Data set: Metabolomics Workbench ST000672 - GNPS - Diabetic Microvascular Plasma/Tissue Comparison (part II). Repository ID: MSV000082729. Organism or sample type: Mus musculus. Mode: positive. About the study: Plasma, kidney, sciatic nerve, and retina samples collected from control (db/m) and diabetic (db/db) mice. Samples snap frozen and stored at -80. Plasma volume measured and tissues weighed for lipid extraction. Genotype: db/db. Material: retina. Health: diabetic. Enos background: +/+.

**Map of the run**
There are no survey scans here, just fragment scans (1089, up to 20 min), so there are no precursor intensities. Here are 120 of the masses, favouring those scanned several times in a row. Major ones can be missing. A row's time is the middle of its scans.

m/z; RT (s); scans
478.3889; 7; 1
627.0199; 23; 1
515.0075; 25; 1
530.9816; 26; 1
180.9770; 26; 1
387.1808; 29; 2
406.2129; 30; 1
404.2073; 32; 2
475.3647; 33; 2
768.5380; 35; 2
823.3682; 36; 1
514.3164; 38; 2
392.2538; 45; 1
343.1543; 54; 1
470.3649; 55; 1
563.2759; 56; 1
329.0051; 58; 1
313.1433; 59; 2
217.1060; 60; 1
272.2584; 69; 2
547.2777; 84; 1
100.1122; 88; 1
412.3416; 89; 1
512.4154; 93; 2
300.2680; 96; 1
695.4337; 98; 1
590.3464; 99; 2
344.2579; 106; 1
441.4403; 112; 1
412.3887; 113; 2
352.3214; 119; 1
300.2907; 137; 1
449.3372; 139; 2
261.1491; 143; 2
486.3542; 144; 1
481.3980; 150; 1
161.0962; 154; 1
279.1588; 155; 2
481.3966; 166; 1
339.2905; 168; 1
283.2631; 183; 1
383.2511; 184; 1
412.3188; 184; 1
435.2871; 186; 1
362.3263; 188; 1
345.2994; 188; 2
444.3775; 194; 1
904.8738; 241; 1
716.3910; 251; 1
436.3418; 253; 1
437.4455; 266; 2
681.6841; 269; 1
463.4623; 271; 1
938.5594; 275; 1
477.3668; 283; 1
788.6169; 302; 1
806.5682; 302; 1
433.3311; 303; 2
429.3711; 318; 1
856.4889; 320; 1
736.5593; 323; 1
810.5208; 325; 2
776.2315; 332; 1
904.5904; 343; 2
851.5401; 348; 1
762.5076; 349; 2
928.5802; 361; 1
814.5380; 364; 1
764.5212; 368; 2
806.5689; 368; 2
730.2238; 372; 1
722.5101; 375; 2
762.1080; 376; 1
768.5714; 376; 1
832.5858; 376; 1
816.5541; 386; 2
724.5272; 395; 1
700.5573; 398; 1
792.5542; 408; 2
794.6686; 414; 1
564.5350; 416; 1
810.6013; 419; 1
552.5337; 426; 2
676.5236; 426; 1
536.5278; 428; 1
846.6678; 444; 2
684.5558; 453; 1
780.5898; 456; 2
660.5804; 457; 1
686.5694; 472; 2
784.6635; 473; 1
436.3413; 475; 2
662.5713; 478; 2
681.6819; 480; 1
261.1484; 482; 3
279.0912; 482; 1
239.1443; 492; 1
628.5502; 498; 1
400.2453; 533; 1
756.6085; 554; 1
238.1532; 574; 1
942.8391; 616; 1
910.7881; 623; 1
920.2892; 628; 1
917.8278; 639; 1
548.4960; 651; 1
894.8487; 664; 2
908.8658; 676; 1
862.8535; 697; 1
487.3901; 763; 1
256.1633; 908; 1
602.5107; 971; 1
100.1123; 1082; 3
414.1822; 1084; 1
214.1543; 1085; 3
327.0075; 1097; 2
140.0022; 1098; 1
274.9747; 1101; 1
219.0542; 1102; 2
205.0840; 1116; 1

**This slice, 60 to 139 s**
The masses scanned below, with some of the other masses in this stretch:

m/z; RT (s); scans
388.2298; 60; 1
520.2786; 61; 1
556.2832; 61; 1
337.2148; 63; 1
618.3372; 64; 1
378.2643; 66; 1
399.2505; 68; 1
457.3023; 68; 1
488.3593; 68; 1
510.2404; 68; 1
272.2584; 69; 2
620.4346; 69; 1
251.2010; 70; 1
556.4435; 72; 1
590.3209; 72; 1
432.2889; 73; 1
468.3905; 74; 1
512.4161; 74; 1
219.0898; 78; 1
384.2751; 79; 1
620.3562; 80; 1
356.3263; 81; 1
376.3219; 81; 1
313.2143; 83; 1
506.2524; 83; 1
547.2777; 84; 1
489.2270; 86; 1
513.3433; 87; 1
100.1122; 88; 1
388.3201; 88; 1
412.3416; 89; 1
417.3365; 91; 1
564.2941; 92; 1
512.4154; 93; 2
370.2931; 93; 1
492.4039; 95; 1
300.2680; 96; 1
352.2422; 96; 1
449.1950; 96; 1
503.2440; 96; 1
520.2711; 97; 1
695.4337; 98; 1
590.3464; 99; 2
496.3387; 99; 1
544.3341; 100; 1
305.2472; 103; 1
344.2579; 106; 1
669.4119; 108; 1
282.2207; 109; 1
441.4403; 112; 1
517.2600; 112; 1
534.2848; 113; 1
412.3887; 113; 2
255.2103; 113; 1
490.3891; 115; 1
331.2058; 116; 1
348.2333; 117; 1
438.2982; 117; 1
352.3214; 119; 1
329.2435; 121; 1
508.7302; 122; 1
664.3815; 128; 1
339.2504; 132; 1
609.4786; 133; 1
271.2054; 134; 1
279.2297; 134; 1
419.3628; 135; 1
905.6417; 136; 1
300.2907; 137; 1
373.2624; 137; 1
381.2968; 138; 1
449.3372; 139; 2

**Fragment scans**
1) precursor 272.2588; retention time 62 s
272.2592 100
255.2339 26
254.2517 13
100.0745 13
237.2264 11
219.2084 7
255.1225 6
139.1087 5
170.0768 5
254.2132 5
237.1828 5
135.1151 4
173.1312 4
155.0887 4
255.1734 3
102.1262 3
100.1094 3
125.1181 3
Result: Neutral losses: NH3 to 255.2339. Ion formula C16H34NO2+; adduct and structure open.

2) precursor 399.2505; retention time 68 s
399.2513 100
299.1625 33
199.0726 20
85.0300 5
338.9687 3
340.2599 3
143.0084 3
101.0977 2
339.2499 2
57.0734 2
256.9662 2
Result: [M+H]+ of C18H39O7P: Tri(butoxyethyl)phosphate, CCCCOCCOP(=O)(OCCOCCCC)OCCOCCCC. Estimated probability 0.93. Class: Organic phosphoric acids and derivatives.
Ranked candidates for C18H39O7P [M+H]+: Tri(butoxyethyl)phosphate, CCCCOCCOP(=O)(OCCOCCCC)OCCOCCCC 93%; not listed 7%

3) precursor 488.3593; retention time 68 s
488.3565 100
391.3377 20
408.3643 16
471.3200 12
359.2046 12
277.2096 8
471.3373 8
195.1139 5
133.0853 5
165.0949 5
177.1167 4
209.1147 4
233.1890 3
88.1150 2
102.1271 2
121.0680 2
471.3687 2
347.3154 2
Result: Ion formula C26H50NO7+; adduct and structure open. A better scan would help confirm this.

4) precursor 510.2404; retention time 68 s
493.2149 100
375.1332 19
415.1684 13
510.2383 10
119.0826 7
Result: Neutral losses: NH3 to 493.2149. Candidate ion formulas, none certain: C28H36N3O4S+, score 0.38; C31H32N3O4+, score 0.13. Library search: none.

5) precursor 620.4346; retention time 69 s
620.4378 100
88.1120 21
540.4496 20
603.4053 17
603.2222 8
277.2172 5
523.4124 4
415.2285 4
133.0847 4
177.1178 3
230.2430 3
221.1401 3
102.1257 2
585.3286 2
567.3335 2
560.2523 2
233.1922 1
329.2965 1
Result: Ion formula C32H62NO10+; adduct and structure open. A better scan would help confirm this.

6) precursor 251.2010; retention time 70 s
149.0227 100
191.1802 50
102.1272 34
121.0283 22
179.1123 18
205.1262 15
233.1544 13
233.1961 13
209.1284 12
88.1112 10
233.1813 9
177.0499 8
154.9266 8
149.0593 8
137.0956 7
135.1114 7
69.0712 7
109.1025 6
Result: Neutral losses: C2H4O2 to 191.1802. Fragments with one fitting formula: 102.1272 C6H16N+. No formula scored well. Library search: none.

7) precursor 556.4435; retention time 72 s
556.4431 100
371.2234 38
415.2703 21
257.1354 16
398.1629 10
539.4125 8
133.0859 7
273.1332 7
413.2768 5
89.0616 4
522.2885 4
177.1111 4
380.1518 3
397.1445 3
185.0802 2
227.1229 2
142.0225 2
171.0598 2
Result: Best ion formula, uncertain: C28H62NO9+. A better scan would help confirm this.

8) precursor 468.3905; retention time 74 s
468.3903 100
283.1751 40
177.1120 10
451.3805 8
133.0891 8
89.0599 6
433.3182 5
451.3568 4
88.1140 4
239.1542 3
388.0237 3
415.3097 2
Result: Best ion formula, uncertain: C24H54NO7+. This spectrum alone may not be enough to confirm it. Estimated probability 0.68.

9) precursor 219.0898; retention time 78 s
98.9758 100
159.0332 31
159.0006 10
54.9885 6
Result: Reads as metal adduct ion. Estimated probability 0.71.

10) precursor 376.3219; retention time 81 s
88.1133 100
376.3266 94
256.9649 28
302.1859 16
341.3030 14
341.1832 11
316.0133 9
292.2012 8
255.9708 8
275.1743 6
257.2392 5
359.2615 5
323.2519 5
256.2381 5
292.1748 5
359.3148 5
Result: Best ion formula, uncertain: C24H42NO2+.

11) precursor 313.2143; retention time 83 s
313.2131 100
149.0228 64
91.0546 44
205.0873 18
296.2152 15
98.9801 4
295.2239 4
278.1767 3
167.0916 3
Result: Ion formula C19H30NaO2+; adduct and structure open. This ion alone may not settle the call.

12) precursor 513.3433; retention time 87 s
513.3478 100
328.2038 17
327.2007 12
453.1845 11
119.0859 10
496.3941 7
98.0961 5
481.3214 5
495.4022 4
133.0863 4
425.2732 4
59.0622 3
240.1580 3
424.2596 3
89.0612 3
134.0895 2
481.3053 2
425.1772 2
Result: Fragments with one fitting formula: 119.0859 C9H11+, 98.0961 C6H12N+. No formula scored well. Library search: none.

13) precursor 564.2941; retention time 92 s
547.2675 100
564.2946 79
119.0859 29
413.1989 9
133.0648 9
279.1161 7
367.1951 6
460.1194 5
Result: Neutral losses: NH3 to 547.2675. Best ion formula, uncertain: C33H42NO7+. Estimated probability 0.57.

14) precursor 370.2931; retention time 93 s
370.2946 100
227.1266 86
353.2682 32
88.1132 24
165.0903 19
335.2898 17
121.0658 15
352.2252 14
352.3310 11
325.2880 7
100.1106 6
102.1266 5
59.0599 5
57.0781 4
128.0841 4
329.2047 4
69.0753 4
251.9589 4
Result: Ion formula C21H40NO4+; adduct and structure open. Estimated probability 1.00.

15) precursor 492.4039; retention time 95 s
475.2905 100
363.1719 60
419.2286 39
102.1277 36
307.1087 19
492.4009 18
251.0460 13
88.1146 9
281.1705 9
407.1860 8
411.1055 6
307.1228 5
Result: Best ion formula, uncertain: C30H54NO4+. This spectrum alone may not be enough to confirm it. Much of the strong signal is not assigned to this ion.

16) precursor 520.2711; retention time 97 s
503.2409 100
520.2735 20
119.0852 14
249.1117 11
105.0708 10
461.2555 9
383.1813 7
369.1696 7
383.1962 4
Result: Best ion formula, uncertain: C31H38NO6+. Estimated probability 0.58.

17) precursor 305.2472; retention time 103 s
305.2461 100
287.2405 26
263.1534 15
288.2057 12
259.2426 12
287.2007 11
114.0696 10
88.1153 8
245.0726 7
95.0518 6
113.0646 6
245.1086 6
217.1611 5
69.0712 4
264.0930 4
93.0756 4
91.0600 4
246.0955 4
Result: Neutral losses: CH2O2 to 259.2426. Ion formula C20H33O2+; adduct and structure open.

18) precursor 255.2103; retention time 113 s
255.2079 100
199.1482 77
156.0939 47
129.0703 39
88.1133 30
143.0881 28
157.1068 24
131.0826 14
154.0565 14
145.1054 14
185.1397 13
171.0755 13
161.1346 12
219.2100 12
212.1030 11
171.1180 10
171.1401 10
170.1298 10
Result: Neutral losses: C4H8 to 199.1482. Fragments with one fitting formula: 171.1180 C13H15+, 129.0703 C10H9+. No formula scored well. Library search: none.

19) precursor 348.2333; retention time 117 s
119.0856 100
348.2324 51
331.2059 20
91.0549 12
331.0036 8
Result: C24H30NO+; most likely C24H26O as [M+NH4]+. No structure assigned. Estimated probability 0.90.
Ranked candidates for C24H26O [M+NH4]+: 2,4-Bis(1-methyl-1-phenylethyl)phenol, CC(C)(c1ccccc1)c1ccc(O)c(C(C)(C)c2ccccc2)c1 18%; 3,5-bis(2-phenylpropan-2-yl)phenol, CC(C)(c1ccccc1)c1cc(O)cc(C(C)(C)c2ccccc2)c1 3%; not listed 79%

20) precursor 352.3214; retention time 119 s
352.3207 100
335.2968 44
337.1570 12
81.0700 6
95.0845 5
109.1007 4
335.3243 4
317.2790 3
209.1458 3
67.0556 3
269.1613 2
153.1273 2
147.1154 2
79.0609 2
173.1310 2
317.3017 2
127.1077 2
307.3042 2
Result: Ion formula C22H42NO2+; adduct and structure open. Estimated probability 0.97.

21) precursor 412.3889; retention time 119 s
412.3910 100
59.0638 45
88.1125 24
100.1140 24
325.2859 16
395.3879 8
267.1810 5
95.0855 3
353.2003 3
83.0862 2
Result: Fragments with one fitting formula: 95.0855 C7H11+, 88.1125 C5H14N+. No formula scored well. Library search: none.

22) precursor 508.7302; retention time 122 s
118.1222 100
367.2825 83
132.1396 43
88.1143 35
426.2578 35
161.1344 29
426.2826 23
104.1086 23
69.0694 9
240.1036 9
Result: Fragments with one fitting formula: 132.1396 C7H18NO+, 118.1222 C6H16NO+, 69.0694 C5H9+. No formula scored well. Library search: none.

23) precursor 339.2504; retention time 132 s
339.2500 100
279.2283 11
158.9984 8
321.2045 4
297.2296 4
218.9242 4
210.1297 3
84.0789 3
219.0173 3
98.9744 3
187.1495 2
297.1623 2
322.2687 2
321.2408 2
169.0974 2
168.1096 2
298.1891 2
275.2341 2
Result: Neutral losses: H2O to 321.2408, CH2O2 + H2O to 275.2341. No formula scored well. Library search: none.

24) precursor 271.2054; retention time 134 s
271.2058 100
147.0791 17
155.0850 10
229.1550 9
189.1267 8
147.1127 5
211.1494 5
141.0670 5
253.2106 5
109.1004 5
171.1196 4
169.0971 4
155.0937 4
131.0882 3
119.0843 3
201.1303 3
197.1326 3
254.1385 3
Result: Best ion formula, uncertain: C19H27O+. This spectrum alone may not be enough to confirm it.

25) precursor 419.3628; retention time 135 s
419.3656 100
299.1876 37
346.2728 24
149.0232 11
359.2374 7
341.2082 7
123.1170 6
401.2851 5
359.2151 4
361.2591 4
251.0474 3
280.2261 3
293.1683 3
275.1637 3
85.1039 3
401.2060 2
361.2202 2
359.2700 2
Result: Fragments with one fitting formula: 123.1170 C9H15+. No formula scored well. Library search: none.

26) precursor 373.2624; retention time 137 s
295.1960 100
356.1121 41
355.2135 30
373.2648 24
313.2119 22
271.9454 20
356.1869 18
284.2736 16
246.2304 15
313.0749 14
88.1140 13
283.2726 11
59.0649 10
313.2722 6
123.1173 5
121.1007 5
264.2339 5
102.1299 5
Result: Fragments with one fitting formula: 123.1173 C9H15+, 121.1007 C9H13+. No formula scored well. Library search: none.

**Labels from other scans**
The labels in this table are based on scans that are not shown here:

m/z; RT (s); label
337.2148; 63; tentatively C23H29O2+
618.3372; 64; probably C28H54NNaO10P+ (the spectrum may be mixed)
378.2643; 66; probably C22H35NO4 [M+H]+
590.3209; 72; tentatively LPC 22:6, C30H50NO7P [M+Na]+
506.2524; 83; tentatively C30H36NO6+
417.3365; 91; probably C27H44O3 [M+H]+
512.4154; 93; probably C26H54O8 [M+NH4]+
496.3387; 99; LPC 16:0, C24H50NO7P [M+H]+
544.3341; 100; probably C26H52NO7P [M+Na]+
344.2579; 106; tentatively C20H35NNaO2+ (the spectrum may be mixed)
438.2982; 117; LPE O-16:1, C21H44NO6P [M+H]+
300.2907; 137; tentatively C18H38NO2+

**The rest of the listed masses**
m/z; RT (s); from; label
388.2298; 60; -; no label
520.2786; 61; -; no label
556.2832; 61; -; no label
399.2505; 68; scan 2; Tri(butoxyethyl)phosphate, C18H39O7P [M+H]+, usually a lab contaminant
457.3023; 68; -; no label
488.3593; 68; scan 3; probably C26H50NO7+
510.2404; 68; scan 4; no label
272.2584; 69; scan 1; probably C16H34NO2+
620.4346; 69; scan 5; probably C32H62NO10+
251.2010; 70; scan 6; no label
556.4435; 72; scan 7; tentatively C28H62NO9+
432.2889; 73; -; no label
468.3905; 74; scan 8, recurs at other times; tentatively C24H54NO7+ (perhaps background, or a peak's tail)
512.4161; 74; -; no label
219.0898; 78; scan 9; probably a metal adduct ion
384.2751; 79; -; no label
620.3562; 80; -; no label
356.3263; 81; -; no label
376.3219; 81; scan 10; tentatively C24H42NO2+
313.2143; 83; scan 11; probably C19H30NaO2+
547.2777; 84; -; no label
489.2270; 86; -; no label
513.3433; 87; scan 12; no label
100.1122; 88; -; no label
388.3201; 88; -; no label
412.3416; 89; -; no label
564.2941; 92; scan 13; tentatively C33H42NO7+
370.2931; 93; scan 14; C21H40NO4+
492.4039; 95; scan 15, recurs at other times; tentatively C30H54NO4+ (the spectrum may be mixed) (perhaps background, or a peak's tail)
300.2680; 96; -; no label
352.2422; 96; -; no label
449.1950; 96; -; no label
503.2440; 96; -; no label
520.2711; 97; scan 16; tentatively C31H38NO6+
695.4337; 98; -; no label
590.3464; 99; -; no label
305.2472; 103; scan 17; probably C20H33O2+
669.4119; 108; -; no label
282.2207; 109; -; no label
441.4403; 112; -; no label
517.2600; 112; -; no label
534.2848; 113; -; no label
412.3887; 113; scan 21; no label
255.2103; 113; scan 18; no label
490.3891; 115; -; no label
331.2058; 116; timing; probably [M+H]+ of the molecule that gives 348.2333 (C24H26O)
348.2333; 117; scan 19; probably C24H26O [M+NH4]+
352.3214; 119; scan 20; C22H42NO2+
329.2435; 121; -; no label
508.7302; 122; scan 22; no label
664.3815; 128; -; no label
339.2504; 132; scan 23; no label
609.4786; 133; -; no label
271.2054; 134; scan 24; tentatively C19H27O+
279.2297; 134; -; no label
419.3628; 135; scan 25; no label
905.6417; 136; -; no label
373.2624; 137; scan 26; no label
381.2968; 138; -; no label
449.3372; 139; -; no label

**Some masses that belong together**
- At 117 s, 2 masses probably come from one molecule, C24H26O: 348.2333 [M+NH4]+ and 331.2058 [M+H]+.